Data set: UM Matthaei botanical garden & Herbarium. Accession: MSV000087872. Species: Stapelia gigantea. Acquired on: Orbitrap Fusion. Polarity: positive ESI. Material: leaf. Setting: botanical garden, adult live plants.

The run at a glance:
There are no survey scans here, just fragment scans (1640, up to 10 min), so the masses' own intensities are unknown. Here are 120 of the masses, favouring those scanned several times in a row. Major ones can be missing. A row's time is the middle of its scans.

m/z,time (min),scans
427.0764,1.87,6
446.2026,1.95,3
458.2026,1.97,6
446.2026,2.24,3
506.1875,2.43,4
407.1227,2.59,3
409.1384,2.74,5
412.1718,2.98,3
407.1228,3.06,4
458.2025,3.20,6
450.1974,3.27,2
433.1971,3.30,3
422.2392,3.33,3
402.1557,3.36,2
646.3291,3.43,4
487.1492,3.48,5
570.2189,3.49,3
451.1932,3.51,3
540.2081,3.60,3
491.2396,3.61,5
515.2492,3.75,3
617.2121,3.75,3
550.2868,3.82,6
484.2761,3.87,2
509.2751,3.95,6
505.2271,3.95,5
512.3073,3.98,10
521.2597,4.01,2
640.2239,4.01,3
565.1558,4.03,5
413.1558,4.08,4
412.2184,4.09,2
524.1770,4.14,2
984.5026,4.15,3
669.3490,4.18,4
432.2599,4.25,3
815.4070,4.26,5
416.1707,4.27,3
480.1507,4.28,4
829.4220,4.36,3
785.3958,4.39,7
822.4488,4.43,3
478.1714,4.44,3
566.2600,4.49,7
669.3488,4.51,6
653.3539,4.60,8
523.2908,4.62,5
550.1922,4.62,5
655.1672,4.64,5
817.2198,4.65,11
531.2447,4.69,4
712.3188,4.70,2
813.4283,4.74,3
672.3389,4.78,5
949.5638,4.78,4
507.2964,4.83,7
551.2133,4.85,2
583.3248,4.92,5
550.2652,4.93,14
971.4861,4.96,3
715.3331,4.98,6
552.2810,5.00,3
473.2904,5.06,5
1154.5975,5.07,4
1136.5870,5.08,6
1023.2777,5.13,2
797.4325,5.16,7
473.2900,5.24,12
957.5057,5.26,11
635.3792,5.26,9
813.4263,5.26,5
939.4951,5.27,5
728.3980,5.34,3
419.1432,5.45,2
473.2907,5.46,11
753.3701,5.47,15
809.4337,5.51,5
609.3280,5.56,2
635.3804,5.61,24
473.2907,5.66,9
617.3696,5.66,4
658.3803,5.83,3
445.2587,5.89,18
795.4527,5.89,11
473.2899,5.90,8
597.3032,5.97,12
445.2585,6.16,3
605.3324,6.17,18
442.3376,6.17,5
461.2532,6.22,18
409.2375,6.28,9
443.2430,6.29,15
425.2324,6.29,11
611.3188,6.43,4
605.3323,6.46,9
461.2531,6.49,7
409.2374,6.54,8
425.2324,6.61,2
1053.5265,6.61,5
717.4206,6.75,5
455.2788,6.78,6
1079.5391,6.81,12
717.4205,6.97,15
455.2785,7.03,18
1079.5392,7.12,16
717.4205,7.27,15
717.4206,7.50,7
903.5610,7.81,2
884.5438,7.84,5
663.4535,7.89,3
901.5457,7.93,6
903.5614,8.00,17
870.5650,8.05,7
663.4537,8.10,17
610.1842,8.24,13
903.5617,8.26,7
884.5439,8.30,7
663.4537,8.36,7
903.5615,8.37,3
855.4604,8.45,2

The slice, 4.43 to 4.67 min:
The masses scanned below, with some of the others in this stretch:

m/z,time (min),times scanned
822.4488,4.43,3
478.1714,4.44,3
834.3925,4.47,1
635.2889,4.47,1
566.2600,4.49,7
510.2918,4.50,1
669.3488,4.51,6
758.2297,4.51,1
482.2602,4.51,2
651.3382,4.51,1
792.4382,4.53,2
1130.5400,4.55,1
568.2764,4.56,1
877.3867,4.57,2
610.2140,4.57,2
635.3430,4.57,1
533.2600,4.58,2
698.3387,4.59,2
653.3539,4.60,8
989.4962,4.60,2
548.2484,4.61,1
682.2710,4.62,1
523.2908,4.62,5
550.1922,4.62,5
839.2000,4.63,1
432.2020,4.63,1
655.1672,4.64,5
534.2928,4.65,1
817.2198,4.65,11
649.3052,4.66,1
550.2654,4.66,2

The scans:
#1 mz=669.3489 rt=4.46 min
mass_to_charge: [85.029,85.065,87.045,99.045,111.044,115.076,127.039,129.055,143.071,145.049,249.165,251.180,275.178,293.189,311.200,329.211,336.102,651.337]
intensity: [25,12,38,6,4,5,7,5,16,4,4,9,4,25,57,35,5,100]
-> Likely formula C34H52O13 ([M+H]+, ion C34H53O13+). Confidence 0.91. Likely class: Steroids and steroid derivatives.
Annotated peaks:
m/z 85.029 C4H5O2+
m/z 85.065 C5H9O+
m/z 87.045 C4H7O2+
m/z 99.045 C5H7O2+
m/z 115.076 C6H11O2+
m/z 127.039 C6H7O3+
m/z 129.055 C6H9O3+
m/z 143.071 C7H11O3+
m/z 145.049 C6H9O4+
m/z 251.180 C19H23+
m/z 293.189 C21H25O+
m/z 311.200 C21H27O2+
m/z 329.211 C21H29O3+
m/z 651.337 C34H51O12+ (loss of H2O)

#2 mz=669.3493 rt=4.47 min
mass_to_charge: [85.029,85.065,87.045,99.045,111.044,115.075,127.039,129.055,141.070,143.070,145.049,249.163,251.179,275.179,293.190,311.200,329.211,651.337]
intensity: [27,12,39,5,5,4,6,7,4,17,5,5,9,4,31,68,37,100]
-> Likely formula C34H52O13 ([M+H]+, ion C34H53O13+). Confidence 0.91. Likely class: Steroids and steroid derivatives.
Annotated peaks:
m/z 85.029 C4H5O2+
m/z 85.065 C5H9O+
m/z 87.045 C4H7O2+
m/z 99.045 C5H7O2+
m/z 111.044 C6H7O2+
m/z 115.075 C6H11O2+
m/z 127.039 C6H7O3+
m/z 129.055 C6H9O3+
m/z 143.070 C7H11O3+
m/z 145.049 C6H9O4+
m/z 249.163 C19H21+
m/z 251.179 C19H23+
m/z 275.179 C21H23+
m/z 293.190 C21H25O+
m/z 311.200 C21H27O2+
m/z 329.211 C21H29O3+
m/z 651.337 C34H51O12+ (loss of H2O)

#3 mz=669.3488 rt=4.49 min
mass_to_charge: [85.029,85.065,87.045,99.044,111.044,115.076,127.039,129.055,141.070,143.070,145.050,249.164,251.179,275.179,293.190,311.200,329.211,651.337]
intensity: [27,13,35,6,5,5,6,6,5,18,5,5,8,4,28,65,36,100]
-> Likely formula C34H52O13 ([M+H]+, ion C34H53O13+). Confidence 0.91. Likely class: Steroids and steroid derivatives.
Annotated peaks:
m/z 85.029 C4H5O2+
m/z 85.065 C5H9O+
m/z 87.045 C4H7O2+
m/z 99.044 C5H7O2+
m/z 111.044 C6H7O2+
m/z 115.076 C6H11O2+
m/z 127.039 C6H7O3+
m/z 129.055 C6H9O3+
m/z 141.070 C11H9+
m/z 143.070 C7H11O3+
m/z 145.050 C6H9O4+
m/z 249.164 C19H21+
m/z 251.179 C19H23+
m/z 275.179 C21H23+
m/z 293.190 C21H25O+
m/z 311.200 C21H27O2+
m/z 329.211 C21H29O3+
m/z 651.337 C34H51O12+ (loss of H2O)

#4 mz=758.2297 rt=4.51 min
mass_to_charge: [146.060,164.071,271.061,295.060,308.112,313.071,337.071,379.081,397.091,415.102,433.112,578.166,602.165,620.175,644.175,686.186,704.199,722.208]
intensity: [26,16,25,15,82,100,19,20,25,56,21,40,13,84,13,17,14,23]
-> Precursor loses 2 H2O to 722.208, 3 H2O to 704.199, C6H12O6 to 578.166. Ranked ion formulas (unconfirmed): C36H40NO17+ 0.87. If C36H40NO17+: assigned product ions: 722.208 C36H36NO15+, 704.199 C36H34NO14+, 686.186 C36H32NO13+, 644.175 C34H30NO12+, 620.175 C32H30NO12+, 578.166 C30H28NO11+, 433.112 C21H21O10+, 415.102 C21H19O9+, 397.091 C21H17O8+, 379.081 C21H15O7+, 337.071 C19H13O6+, 313.071 C17H13O6+, 308.112 C15H18NO6+, 295.060 C17H11O5+, 271.061 C15H11O5+, 164.071 C9H10NO2+, 146.060 C9H8NO+.

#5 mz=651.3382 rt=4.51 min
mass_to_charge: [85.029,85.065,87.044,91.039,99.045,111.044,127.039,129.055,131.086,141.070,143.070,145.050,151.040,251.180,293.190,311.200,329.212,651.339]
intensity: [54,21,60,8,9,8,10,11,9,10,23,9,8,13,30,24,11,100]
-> Elutes with scan 1, and together they fit one molecule, C34H52O13, as [M+H]+ there and [M+H-H2O]+ here. The ion is then C34H51O12+.
Annotated peaks:
m/z 85.029 C4H5O2+
m/z 85.065 C5H9O+
m/z 87.044 C4H7O2+
m/z 91.039 C3H7O3+
m/z 99.045 C5H7O2+
m/z 111.044 C6H7O2+
m/z 127.039 C6H7O3+
m/z 129.055 C6H9O3+
m/z 131.086 C10H11+
m/z 141.070 C11H9+
m/z 143.070 C7H11O3+
m/z 145.050 C6H9O4+
m/z 151.040 C8H7O3+
m/z 251.180 C19H23+
m/z 293.190 C21H25O+
m/z 311.200 C21H27O2+
m/z 329.212 C21H29O3+
m/z 651.339 C34H51O12+ precursor

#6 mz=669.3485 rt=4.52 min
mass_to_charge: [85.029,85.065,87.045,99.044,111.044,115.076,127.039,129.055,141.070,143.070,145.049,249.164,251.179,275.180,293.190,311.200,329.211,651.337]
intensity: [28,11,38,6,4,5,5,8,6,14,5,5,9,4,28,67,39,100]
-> Likely formula C34H52O13 ([M+H]+, ion C34H53O13+). Confidence 0.90. Likely class: Steroids and steroid derivatives.
Annotated peaks:
m/z 85.029 C4H5O2+
m/z 85.065 C5H9O+
m/z 87.045 C4H7O2+
m/z 99.044 C5H7O2+
m/z 111.044 C6H7O2+
m/z 115.076 C6H11O2+
m/z 127.039 C6H7O3+
m/z 129.055 C6H9O3+
m/z 141.070 C11H9+
m/z 143.070 C7H11O3+
m/z 145.049 C6H9O4+
m/z 249.164 C19H21+
m/z 251.179 C19H23+
m/z 275.180 C21H23+
m/z 293.190 C21H25O+
m/z 311.200 C21H27O2+
m/z 329.211 C21H29O3+
m/z 651.337 C34H51O12+ (loss of H2O)

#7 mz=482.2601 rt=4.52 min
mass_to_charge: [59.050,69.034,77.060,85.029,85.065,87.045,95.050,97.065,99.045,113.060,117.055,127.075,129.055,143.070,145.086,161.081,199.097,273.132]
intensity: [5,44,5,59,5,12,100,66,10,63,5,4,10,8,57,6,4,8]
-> Likely formula C21H36O11 ([M+NH4]+, ion C21H40NO11+). Confidence 0.99.
Annotated peaks:
m/z 59.050 C3H7O+
m/z 69.034 C4H5O+
m/z 77.060 C3H9O2+
m/z 85.029 C4H5O2+
m/z 85.065 C5H9O+
m/z 87.045 C4H7O2+
m/z 95.050 C6H7O+
m/z 97.065 C6H9O+
m/z 99.045 C5H7O2+
m/z 113.060 C6H9O2+
m/z 117.055 C5H9O3+
m/z 129.055 C6H9O3+
m/z 143.070 C7H11O3+
m/z 145.086 C7H13O3+
m/z 161.081 C7H13O4+
m/z 273.132 C13H21O6+

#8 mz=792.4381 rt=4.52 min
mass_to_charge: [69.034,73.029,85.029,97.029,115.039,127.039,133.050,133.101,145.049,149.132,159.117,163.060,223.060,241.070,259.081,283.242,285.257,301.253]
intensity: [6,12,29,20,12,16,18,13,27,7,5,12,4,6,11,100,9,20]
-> Likely formula C38H62O16 ([M+NH4]+, ion C38H66NO16+). Confidence 0.98. Likely class: Steroids and steroid derivatives.
Annotated peaks:
m/z 69.034 C4H5O+
m/z 73.029 C3H5O2+
m/z 85.029 C4H5O2+
m/z 97.029 C5H5O2+
m/z 115.039 C5H7O3+
m/z 127.039 C6H7O3+
m/z 133.050 C5H9O4+
m/z 133.101 C10H13+
m/z 145.049 C6H9O4+
m/z 149.132 C11H17+
m/z 159.117 C12H15+
m/z 163.060 C6H11O5+
m/z 223.060 C11H11O5+
m/z 241.070 C11H13O6+
m/z 259.081 C11H15O7+
m/z 283.242 C21H31+
m/z 285.257 C21H33+
m/z 301.253 C21H33O+

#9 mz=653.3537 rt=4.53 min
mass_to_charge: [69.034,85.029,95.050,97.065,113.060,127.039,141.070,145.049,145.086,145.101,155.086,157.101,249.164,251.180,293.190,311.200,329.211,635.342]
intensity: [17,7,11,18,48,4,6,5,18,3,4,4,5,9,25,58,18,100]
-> Likely formula C34H52O12 ([M+H]+, ion C34H53O12+). Confidence 0.93. Likely class: Steroids and steroid derivatives.
Annotated peaks:
m/z 69.034 C4H5O+
m/z 85.029 C4H5O2+
m/z 95.050 C6H7O+
m/z 97.065 C6H9O+
m/z 113.060 C6H9O2+
m/z 127.039 C6H7O3+
m/z 141.070 C11H9+
m/z 145.049 C6H9O4+
m/z 145.086 C7H13O3+
m/z 249.164 C19H21+
m/z 251.180 C19H23+
m/z 293.190 C21H25O+
m/z 311.200 C21H27O2+
m/z 329.211 C21H29O3+
m/z 635.342 C34H51O11+ (loss of H2O)

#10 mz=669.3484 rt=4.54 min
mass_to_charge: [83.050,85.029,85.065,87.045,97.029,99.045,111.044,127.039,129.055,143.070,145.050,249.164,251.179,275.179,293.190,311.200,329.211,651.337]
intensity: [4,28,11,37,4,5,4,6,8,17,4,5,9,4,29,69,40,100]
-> Likely formula C34H52O13 ([M+H]+, ion C34H53O13+). Confidence 0.91. Likely class: Steroids and steroid derivatives.
Annotated peaks:
m/z 83.050 C5H7O+
m/z 85.029 C4H5O2+
m/z 85.065 C5H9O+
m/z 87.045 C4H7O2+
m/z 97.029 C5H5O2+
m/z 99.045 C5H7O2+
m/z 127.039 C6H7O3+
m/z 129.055 C6H9O3+
m/z 143.070 C7H11O3+
m/z 145.050 C6H9O4+
m/z 249.164 C19H21+
m/z 251.179 C19H23+
m/z 275.179 C21H23+
m/z 293.190 C21H25O+
m/z 311.200 C21H27O2+
m/z 329.211 C21H29O3+
m/z 651.337 C34H51O12+ (loss of H2O)

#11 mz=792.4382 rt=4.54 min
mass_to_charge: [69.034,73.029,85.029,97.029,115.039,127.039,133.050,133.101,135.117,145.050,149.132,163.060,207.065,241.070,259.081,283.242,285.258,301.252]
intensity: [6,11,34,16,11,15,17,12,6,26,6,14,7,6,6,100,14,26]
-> Likely formula C38H62O16 ([M+NH4]+, ion C38H66NO16+). Confidence 0.99. Likely class: Steroids and steroid derivatives.
Annotated peaks:
m/z 69.034 C4H5O+
m/z 73.029 C3H5O2+
m/z 85.029 C4H5O2+
m/z 97.029 C5H5O2+
m/z 115.039 C5H7O3+
m/z 127.039 C6H7O3+
m/z 133.050 C5H9O4+
m/z 133.101 C10H13+
m/z 135.117 C10H15+
m/z 145.050 C6H9O4+
m/z 149.132 C11H17+
m/z 163.060 C6H11O5+
m/z 207.065 C11H11O4+
m/z 241.070 C11H13O6+
m/z 259.081 C11H15O7+
m/z 283.242 C21H31+
m/z 285.258 C21H33+
m/z 301.252 C21H33O+

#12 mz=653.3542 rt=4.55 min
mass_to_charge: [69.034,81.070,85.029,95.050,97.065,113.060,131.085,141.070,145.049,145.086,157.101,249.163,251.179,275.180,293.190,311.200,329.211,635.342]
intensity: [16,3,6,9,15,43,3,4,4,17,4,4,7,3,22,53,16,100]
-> Likely formula C34H52O12 ([M+H]+, ion C34H53O12+). Confidence 0.93. Likely class: Steroids and steroid derivatives.
Annotated peaks:
m/z 69.034 C4H5O+
m/z 85.029 C4H5O2+
m/z 95.050 C6H7O+
m/z 97.065 C6H9O+
m/z 113.060 C6H9O2+
m/z 141.070 C11H9+
m/z 145.049 C6H9O4+
m/z 145.086 C7H13O3+
m/z 251.179 C19H23+
m/z 293.190 C21H25O+
m/z 311.200 C21H27O2+
m/z 329.211 C21H29O3+
m/z 635.342 C34H51O11+ (loss of H2O)

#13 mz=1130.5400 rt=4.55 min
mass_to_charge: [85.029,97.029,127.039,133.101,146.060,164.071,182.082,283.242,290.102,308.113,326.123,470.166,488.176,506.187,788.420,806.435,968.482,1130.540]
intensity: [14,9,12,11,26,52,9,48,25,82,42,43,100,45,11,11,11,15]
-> Precursor loses C12H20O10 to 806.435. Small ions: 133.101 C10H13+, 97.029 C5H5O2+, 85.029 C4H5O2+.

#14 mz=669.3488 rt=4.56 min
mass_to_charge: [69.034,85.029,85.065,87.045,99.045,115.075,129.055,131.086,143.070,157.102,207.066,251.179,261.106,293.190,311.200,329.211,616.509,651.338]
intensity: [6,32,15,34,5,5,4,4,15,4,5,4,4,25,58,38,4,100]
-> Likely formula C34H52O13 ([M+H]+, ion C34H53O13+). Confidence 0.90. Likely class: Steroids and steroid derivatives.
Annotated peaks:
m/z 69.034 C4H5O+
m/z 85.029 C4H5O2+
m/z 85.065 C5H9O+
m/z 87.045 C4H7O2+
m/z 99.045 C5H7O2+
m/z 115.075 C6H11O2+
m/z 129.055 C6H9O3+
m/z 131.086 C10H11+
m/z 143.070 C7H11O3+
m/z 157.102 C12H13+
m/z 207.066 C11H11O4+
m/z 251.179 C19H23+
m/z 293.190 C21H25O+
m/z 311.200 C21H27O2+
m/z 329.211 C21H29O3+
m/z 651.338 C34H51O12+ (loss of H2O)

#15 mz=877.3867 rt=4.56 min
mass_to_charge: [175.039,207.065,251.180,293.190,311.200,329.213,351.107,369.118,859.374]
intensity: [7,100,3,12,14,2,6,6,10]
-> Likely formula C44H60O18 ([M+H]+, ion C44H61O18+). Confidence 0.94. Likely class: Steroids and steroid derivatives.
Annotated peaks:
m/z 175.039 C10H7O3+
m/z 207.065 C11H11O4+
m/z 293.190 C21H25O+
m/z 311.200 C21H27O2+
m/z 351.107 C17H19O8+
m/z 369.118 C17H21O9+
m/z 859.374 C44H59O17+ (loss of H2O)

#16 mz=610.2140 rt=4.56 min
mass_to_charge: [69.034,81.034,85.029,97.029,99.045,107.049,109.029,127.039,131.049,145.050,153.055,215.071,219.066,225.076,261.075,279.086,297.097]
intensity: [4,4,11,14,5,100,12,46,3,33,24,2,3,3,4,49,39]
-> Ion formula probably C28H36NO14+. Confidence 0.70.
Annotated peaks:
m/z 69.034 C4H5O+
m/z 81.034 C5H5O+
m/z 85.029 C4H5O2+
m/z 97.029 C5H5O2+
m/z 99.045 C5H7O2+
m/z 107.049 C7H7O+
m/z 109.029 C6H5O2+
m/z 127.039 C6H7O3+
m/z 145.050 C6H9O4+
m/z 153.055 C8H9O3+
m/z 279.086 C14H15O6+
m/z 297.097 C14H17O7+

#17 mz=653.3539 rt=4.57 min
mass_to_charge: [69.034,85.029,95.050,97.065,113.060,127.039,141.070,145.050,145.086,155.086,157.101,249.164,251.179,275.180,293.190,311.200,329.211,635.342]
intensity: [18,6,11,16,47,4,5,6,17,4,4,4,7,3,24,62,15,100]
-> Likely formula C34H52O12 ([M+H]+, ion C34H53O12+). Confidence 0.93. Likely class: Steroids and steroid derivatives.
Annotated peaks:
m/z 69.034 C4H5O+
m/z 85.029 C4H5O2+
m/z 95.050 C6H7O+
m/z 97.065 C6H9O+
m/z 113.060 C6H9O2+
m/z 127.039 C6H7O3+
m/z 141.070 C11H9+
m/z 145.050 C6H9O4+
m/z 145.086 C7H13O3+
m/z 251.179 C19H23+
m/z 293.190 C21H25O+
m/z 311.200 C21H27O2+
m/z 329.211 C21H29O3+
m/z 635.342 C34H51O11+ (loss of H2O)

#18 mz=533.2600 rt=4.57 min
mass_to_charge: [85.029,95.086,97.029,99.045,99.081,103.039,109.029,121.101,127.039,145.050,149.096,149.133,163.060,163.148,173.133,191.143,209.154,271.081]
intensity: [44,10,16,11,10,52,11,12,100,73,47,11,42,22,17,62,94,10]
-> Likely formula C25H40O12 ([M+H]+, ion C25H41O12+). Confidence 0.97.
Annotated peaks:
m/z 85.029 C4H5O2+
m/z 95.086 C7H11+
m/z 97.029 C5H5O2+
m/z 99.045 C5H7O2+
m/z 99.081 C6H11O+
m/z 103.039 C4H7O3+
m/z 109.029 C6H5O2+
m/z 121.101 C9H13+
m/z 127.039 C6H7O3+
m/z 145.050 C6H9O4+
m/z 149.096 C10H13O+
m/z 149.133 C11H17+
m/z 163.060 C6H11O5+
m/z 163.148 C12H19+
m/z 173.133 C13H17+
m/z 191.143 C13H19O+
m/z 209.154 C13H21O2+
m/z 271.081 C12H15O7+

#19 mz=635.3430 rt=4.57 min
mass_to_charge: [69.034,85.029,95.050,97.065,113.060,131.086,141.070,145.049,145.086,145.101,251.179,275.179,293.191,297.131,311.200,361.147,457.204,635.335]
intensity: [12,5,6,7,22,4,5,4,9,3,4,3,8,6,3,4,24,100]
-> Comes out with scan 9, and together they fit one molecule, C34H52O12, as [M+H]+ there and [M+H-H2O]+ here. Without that clue: Small ions: 145.101 C11H13+, 141.070 C11H9+, 131.086 C10H11+, 113.060 C6H9O2+, 97.065 C6H9O+, 95.050 C6H7O+, 85.029 C4H5O2+, 69.034 C4H5O+.

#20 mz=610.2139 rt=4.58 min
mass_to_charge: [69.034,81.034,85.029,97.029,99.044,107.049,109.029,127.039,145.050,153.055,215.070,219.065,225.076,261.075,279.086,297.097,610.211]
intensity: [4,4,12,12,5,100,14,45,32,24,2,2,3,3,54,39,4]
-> Ion formula probably C28H36NO14+. Confidence 0.70.
Annotated peaks:
m/z 69.034 C4H5O+
m/z 85.029 C4H5O2+
m/z 97.029 C5H5O2+
m/z 99.044 C5H7O2+
m/z 107.049 C7H7O+
m/z 109.029 C6H5O2+
m/z 127.039 C6H7O3+
m/z 145.050 C6H9O4+
m/z 153.055 C8H9O3+
m/z 279.086 C14H15O6+
m/z 297.097 C14H17O7+
m/z 610.211 C28H36NO14+ precursor

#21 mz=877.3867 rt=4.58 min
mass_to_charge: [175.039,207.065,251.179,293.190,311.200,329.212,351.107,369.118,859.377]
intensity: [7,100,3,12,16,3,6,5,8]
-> Likely formula C44H60O18 ([M+H]+, ion C44H61O18+). Confidence 0.94. Likely class: Steroids and steroid derivatives.
Annotated peaks:
m/z 175.039 C10H7O3+
m/z 207.065 C11H11O4+
m/z 293.190 C21H25O+
m/z 311.200 C21H27O2+
m/z 351.107 C17H19O8+
m/z 369.118 C17H21O9+
m/z 859.377 C44H59O17+ (loss of H2O)

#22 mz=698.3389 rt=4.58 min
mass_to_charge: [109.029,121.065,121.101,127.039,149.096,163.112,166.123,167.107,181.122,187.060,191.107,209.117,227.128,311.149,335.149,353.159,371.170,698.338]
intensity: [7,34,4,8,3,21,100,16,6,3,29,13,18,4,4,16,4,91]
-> Ranked ion formulas (unconfirmed): C34H52NO14+ 0.58. If C34H52NO14+: peaks explained: 353.159 C18H25O7+, 227.128 C12H19O4+, 209.117 C12H17O3+, 191.107 C12H15O2+, 181.122 C11H17O2+, 167.107 C10H15O2+, 166.123 C10H16NO+, 163.112 C11H15O+, 127.039 C6H7O3+, 121.065 C8H9O+, 109.029 C6H5O2+.

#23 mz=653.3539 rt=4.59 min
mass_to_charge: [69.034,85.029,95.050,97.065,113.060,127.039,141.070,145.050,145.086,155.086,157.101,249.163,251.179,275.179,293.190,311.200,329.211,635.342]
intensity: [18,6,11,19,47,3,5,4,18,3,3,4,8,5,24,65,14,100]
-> Likely formula C34H52O12 ([M+H]+, ion C34H53O12+). Confidence 0.93. Likely class: Steroids and steroid derivatives.
Annotated peaks:
m/z 69.034 C4H5O+
m/z 85.029 C4H5O2+
m/z 95.050 C6H7O+
m/z 97.065 C6H9O+
m/z 113.060 C6H9O2+
m/z 141.070 C11H9+
m/z 145.050 C6H9O4+
m/z 145.086 C7H13O3+
m/z 249.163 C19H21+
m/z 251.179 C19H23+
m/z 275.179 C21H23+
m/z 293.190 C21H25O+
m/z 311.200 C21H27O2+
m/z 329.211 C21H29O3+
m/z 635.342 C34H51O11+ (loss of H2O)

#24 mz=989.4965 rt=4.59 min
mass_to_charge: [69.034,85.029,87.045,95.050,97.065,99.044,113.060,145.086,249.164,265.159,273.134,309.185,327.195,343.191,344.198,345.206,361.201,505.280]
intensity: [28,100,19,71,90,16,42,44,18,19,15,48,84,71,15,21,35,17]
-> The ion is C48H77O21+. Confidence 0.98. Likely class: Steroids and steroid derivatives.
Annotated peaks:
m/z 69.034 C4H5O+
m/z 85.029 C4H5O2+
m/z 87.045 C4H7O2+
m/z 95.050 C6H7O+
m/z 97.065 C6H9O+
m/z 99.044 C5H7O2+
m/z 113.060 C6H9O2+
m/z 145.086 C7H13O3+
m/z 249.164 C19H21+
m/z 265.159 C19H21O+
m/z 273.134 C13H21O6+
m/z 309.185 C21H25O2+
m/z 327.195 C21H27O3+
m/z 343.191 C21H27O4+
m/z 344.198 C21H28O4+•
m/z 345.206 C21H29O4+
m/z 361.201 C21H29O5+
m/z 505.280 C28H41O8+

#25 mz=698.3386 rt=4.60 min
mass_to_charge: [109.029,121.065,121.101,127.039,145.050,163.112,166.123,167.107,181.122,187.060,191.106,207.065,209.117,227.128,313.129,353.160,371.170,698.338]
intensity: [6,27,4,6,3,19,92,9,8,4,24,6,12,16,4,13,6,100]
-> Ranked ion formulas (unconfirmed): C34H52NO14+ 0.57. If C34H52NO14+: fragments: 371.170 C18H27O8+, 353.160 C18H25O7+, 227.128 C12H19O4+, 209.117 C12H17O3+, 207.065 C11H11O4+, 191.106 C12H15O2+, 181.122 C11H17O2+, 167.107 C10H15O2+, 166.123 C10H16NO+, 163.112 C11H15O+, 127.039 C6H7O3+, 121.065 C8H9O+, 109.029 C6H5O2+.

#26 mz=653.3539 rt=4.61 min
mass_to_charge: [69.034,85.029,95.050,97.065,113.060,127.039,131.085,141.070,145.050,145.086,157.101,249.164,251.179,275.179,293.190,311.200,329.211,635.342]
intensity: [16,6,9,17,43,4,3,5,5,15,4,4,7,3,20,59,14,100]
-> Likely formula C34H52O12 ([M+H]+, ion C34H53O12+). Confidence 0.93. Likely class: Steroids and steroid derivatives.
Annotated peaks:
m/z 69.034 C4H5O+
m/z 85.029 C4H5O2+
m/z 95.050 C6H7O+
m/z 97.065 C6H9O+
m/z 113.060 C6H9O2+
m/z 141.070 C11H9+
m/z 145.050 C6H9O4+
m/z 145.086 C7H13O3+
m/z 249.164 C19H21+
m/z 251.179 C19H23+
m/z 293.190 C21H25O+
m/z 311.200 C21H27O2+
m/z 329.211 C21H29O3+
m/z 635.342 C34H51O11+ (loss of H2O)

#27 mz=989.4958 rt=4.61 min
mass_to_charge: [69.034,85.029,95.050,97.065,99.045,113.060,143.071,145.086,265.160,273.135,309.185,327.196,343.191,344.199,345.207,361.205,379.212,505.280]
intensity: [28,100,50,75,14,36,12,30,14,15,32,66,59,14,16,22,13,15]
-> The ion is C48H77O21+. Confidence 0.98. Likely class: Steroids and steroid derivatives.
Annotated peaks:
m/z 69.034 C4H5O+
m/z 85.029 C4H5O2+
m/z 95.050 C6H7O+
m/z 97.065 C6H9O+
m/z 99.045 C5H7O2+
m/z 113.060 C6H9O2+
m/z 143.071 C7H11O3+
m/z 145.086 C7H13O3+
m/z 265.160 C19H21O+
m/z 273.135 C13H21O6+
m/z 309.185 C21H25O2+
m/z 327.196 C21H27O3+
m/z 343.191 C21H27O4+
m/z 344.199 C21H28O4+•
m/z 345.207 C21H29O4+
m/z 379.212 C21H31O6+
m/z 505.280 C28H41O8+

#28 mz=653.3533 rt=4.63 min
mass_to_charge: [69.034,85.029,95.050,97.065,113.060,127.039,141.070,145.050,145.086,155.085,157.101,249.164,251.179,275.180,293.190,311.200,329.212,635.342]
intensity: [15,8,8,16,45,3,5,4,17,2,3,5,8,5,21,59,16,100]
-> Likely formula C34H52O12 ([M+H]+, ion C34H53O12+). Confidence 0.93. Likely class: Steroids and steroid derivatives.
Annotated peaks:
m/z 69.034 C4H5O+
m/z 85.029 C4H5O2+
m/z 95.050 C6H7O+
m/z 97.065 C6H9O+
m/z 113.060 C6H9O2+
m/z 141.070 C11H9+
m/z 145.086 C7H13O3+
m/z 249.164 C19H21+
m/z 251.179 C19H23+
m/z 275.180 C21H23+
m/z 293.190 C21H25O+
m/z 311.200 C21H27O2+
m/z 329.212 C21H29O3+
m/z 635.342 C34H51O11+ (loss of H2O)

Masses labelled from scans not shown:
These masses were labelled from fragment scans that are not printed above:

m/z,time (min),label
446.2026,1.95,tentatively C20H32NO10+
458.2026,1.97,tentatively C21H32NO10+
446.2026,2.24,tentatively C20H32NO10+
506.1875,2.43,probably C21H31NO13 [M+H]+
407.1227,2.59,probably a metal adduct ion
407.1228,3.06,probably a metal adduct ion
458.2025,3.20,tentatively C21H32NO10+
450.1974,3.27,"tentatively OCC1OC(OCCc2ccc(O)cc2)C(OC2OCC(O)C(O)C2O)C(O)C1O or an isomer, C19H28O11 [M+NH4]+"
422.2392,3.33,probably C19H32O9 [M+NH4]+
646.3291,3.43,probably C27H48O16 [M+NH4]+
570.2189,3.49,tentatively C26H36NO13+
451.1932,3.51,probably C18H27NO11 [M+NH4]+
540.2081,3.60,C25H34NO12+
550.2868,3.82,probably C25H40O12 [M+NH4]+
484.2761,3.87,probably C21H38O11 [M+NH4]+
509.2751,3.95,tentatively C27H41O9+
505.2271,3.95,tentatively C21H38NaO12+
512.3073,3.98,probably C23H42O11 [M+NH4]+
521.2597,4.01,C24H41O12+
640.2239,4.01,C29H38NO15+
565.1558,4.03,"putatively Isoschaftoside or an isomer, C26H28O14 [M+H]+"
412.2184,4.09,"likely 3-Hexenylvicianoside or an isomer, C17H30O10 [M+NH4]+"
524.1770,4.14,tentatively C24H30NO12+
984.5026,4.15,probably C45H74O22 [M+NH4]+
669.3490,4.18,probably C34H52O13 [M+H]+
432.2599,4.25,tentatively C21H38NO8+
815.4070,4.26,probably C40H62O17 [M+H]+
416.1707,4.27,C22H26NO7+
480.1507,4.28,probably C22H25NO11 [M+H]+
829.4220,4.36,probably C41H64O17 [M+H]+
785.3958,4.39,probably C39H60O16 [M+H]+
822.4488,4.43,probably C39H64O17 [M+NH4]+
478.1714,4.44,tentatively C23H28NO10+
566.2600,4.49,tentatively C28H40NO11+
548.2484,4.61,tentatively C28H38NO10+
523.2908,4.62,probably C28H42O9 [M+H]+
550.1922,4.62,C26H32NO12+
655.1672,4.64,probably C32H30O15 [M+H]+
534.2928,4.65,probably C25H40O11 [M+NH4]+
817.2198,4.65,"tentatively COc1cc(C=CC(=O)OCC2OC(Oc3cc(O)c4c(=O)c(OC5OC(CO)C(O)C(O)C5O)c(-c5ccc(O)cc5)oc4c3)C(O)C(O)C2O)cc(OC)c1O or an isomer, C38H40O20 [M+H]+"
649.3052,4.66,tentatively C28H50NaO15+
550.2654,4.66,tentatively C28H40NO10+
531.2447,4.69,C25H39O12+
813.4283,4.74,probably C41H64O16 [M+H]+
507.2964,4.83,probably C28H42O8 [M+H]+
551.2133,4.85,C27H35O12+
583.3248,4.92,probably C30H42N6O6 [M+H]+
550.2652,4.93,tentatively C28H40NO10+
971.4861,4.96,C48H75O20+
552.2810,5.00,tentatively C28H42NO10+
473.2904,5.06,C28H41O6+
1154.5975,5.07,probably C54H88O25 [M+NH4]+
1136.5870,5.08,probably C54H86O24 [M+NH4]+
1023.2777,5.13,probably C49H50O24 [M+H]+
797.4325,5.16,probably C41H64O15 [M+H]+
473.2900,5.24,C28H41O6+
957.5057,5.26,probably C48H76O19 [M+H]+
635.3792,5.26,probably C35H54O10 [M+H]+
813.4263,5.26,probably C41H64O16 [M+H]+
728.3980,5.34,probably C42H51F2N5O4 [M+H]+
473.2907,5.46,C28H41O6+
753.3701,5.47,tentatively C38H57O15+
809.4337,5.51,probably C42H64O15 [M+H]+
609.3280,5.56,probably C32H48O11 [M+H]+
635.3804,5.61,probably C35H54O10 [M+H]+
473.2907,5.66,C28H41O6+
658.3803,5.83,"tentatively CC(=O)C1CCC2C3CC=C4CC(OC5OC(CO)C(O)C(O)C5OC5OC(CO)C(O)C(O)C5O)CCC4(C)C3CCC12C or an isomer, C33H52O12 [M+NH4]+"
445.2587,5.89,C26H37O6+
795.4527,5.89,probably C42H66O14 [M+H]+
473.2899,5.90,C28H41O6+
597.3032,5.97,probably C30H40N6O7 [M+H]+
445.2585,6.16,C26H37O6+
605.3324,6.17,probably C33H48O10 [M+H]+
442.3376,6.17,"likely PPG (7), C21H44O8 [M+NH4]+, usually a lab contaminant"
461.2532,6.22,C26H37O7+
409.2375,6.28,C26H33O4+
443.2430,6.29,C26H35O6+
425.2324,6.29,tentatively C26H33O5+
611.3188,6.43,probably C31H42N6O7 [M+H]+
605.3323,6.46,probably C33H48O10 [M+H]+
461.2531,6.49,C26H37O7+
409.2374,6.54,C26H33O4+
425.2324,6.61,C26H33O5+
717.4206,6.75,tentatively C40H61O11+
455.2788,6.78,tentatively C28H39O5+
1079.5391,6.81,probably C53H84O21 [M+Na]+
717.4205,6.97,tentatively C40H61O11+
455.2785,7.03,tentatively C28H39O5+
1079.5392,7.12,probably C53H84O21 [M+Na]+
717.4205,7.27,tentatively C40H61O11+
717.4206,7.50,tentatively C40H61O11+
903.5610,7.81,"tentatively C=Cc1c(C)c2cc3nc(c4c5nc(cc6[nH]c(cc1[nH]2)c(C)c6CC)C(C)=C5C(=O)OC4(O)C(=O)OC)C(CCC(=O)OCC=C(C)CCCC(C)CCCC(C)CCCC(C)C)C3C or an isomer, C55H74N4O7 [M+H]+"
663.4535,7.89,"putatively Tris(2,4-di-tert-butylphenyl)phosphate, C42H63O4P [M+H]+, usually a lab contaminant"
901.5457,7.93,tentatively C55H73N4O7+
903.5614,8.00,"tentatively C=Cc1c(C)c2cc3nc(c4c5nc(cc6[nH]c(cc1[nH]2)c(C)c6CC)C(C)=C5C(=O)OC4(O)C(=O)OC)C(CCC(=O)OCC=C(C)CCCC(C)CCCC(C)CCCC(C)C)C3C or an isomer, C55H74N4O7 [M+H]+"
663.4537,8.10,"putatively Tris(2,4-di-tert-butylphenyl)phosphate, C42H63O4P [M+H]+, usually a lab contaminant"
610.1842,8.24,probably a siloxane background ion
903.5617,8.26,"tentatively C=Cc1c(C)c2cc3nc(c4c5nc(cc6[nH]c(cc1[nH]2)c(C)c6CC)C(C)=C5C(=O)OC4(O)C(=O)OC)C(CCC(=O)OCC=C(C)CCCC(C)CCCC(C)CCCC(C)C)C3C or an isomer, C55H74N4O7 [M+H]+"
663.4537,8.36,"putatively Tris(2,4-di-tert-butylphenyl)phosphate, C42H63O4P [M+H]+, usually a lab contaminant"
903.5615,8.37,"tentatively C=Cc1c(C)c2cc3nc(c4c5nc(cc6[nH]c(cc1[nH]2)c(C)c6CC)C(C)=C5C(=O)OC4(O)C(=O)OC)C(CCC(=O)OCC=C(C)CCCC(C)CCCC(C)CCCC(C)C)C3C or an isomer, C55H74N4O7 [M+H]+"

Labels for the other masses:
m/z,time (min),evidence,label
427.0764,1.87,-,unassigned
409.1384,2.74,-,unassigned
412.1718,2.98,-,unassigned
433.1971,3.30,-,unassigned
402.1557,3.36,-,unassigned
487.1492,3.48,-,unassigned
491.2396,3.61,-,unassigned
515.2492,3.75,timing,probably [M+H-H2O]+ of the molecule that gives 550.2868 (C25H40O12)
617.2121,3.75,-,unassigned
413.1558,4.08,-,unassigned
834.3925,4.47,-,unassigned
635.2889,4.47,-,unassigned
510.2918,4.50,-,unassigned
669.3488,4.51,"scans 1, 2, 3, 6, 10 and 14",probably C34H52O13 [M+H]+
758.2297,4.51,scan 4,unassigned
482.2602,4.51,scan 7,probably C21H36O11 [M+NH4]+
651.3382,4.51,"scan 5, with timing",probably [M+H-H2O]+ of the molecule that gives 669.3488 (C34H52O13)
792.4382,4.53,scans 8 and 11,probably C38H62O16 [M+NH4]+
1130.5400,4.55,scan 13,unassigned
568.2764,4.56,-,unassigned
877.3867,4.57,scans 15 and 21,probably C44H60O18 [M+H]+
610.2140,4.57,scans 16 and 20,tentatively C28H36NO14+
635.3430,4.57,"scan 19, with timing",probably [M+H-H2O]+ of the molecule that gives 653.3539 (C34H52O12)
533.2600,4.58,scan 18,probably C25H40O12 [M+H]+
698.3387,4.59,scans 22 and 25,unassigned
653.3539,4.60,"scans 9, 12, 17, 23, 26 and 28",probably C34H52O12 [M+H]+
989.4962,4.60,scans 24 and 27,C48H77O21+
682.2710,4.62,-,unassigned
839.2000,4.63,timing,probably [M+Na]+ of the molecule that gives 817.2198 (C38H40O20)
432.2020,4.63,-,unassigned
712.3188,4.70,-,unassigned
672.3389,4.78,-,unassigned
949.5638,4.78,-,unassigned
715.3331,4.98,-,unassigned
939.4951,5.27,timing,probably [M+H-H2O]+ of the molecule that gives 957.5057 (C48H76O19)
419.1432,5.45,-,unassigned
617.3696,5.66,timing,probably [M+H-H2O]+ of the molecule that gives 635.3804 (C35H54O10)
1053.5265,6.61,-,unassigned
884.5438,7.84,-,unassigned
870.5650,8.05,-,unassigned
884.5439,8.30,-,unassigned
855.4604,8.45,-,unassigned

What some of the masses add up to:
- At 3.82 min, 2 masses probably come from one molecule, C25H40O12: 550.2868 [M+NH4]+ and 515.2492 [M+H-H2O]+.
- At 4.51 min, 2 masses probably come from one molecule, C34H52O13: 669.3488 [M+H]+ and 651.3382 [M+H-H2O]+.
- At 4.60 min, 2 masses probably come from one molecule, C34H52O12: 653.3539 [M+H]+ and 635.3430 [M+H-H2O]+.
- At 4.65 min, 2 masses probably come from one molecule, tentatively COc1cc(C=CC(=O)OCC2OC(Oc3cc(O)c4c(=O)c(OC5OC(CO)C(O)C(O)C5O)c(-c5ccc(O)cc5)oc4c3)C(O)C(O)C2O)cc(OC)c1O or an isomer (C38H40O20): 817.2198 [M+H]+ and 839.2000 [M+Na]+.
- At 5.26 min, 2 masses probably come from one molecule, C48H76O19: 957.5057 [M+H]+ and 939.4951 [M+H-H2O]+.
- At 5.61 min, 2 masses probably come from one molecule, C35H54O10: 635.3804 [M+H]+ and 617.3696 [M+H-H2O]+.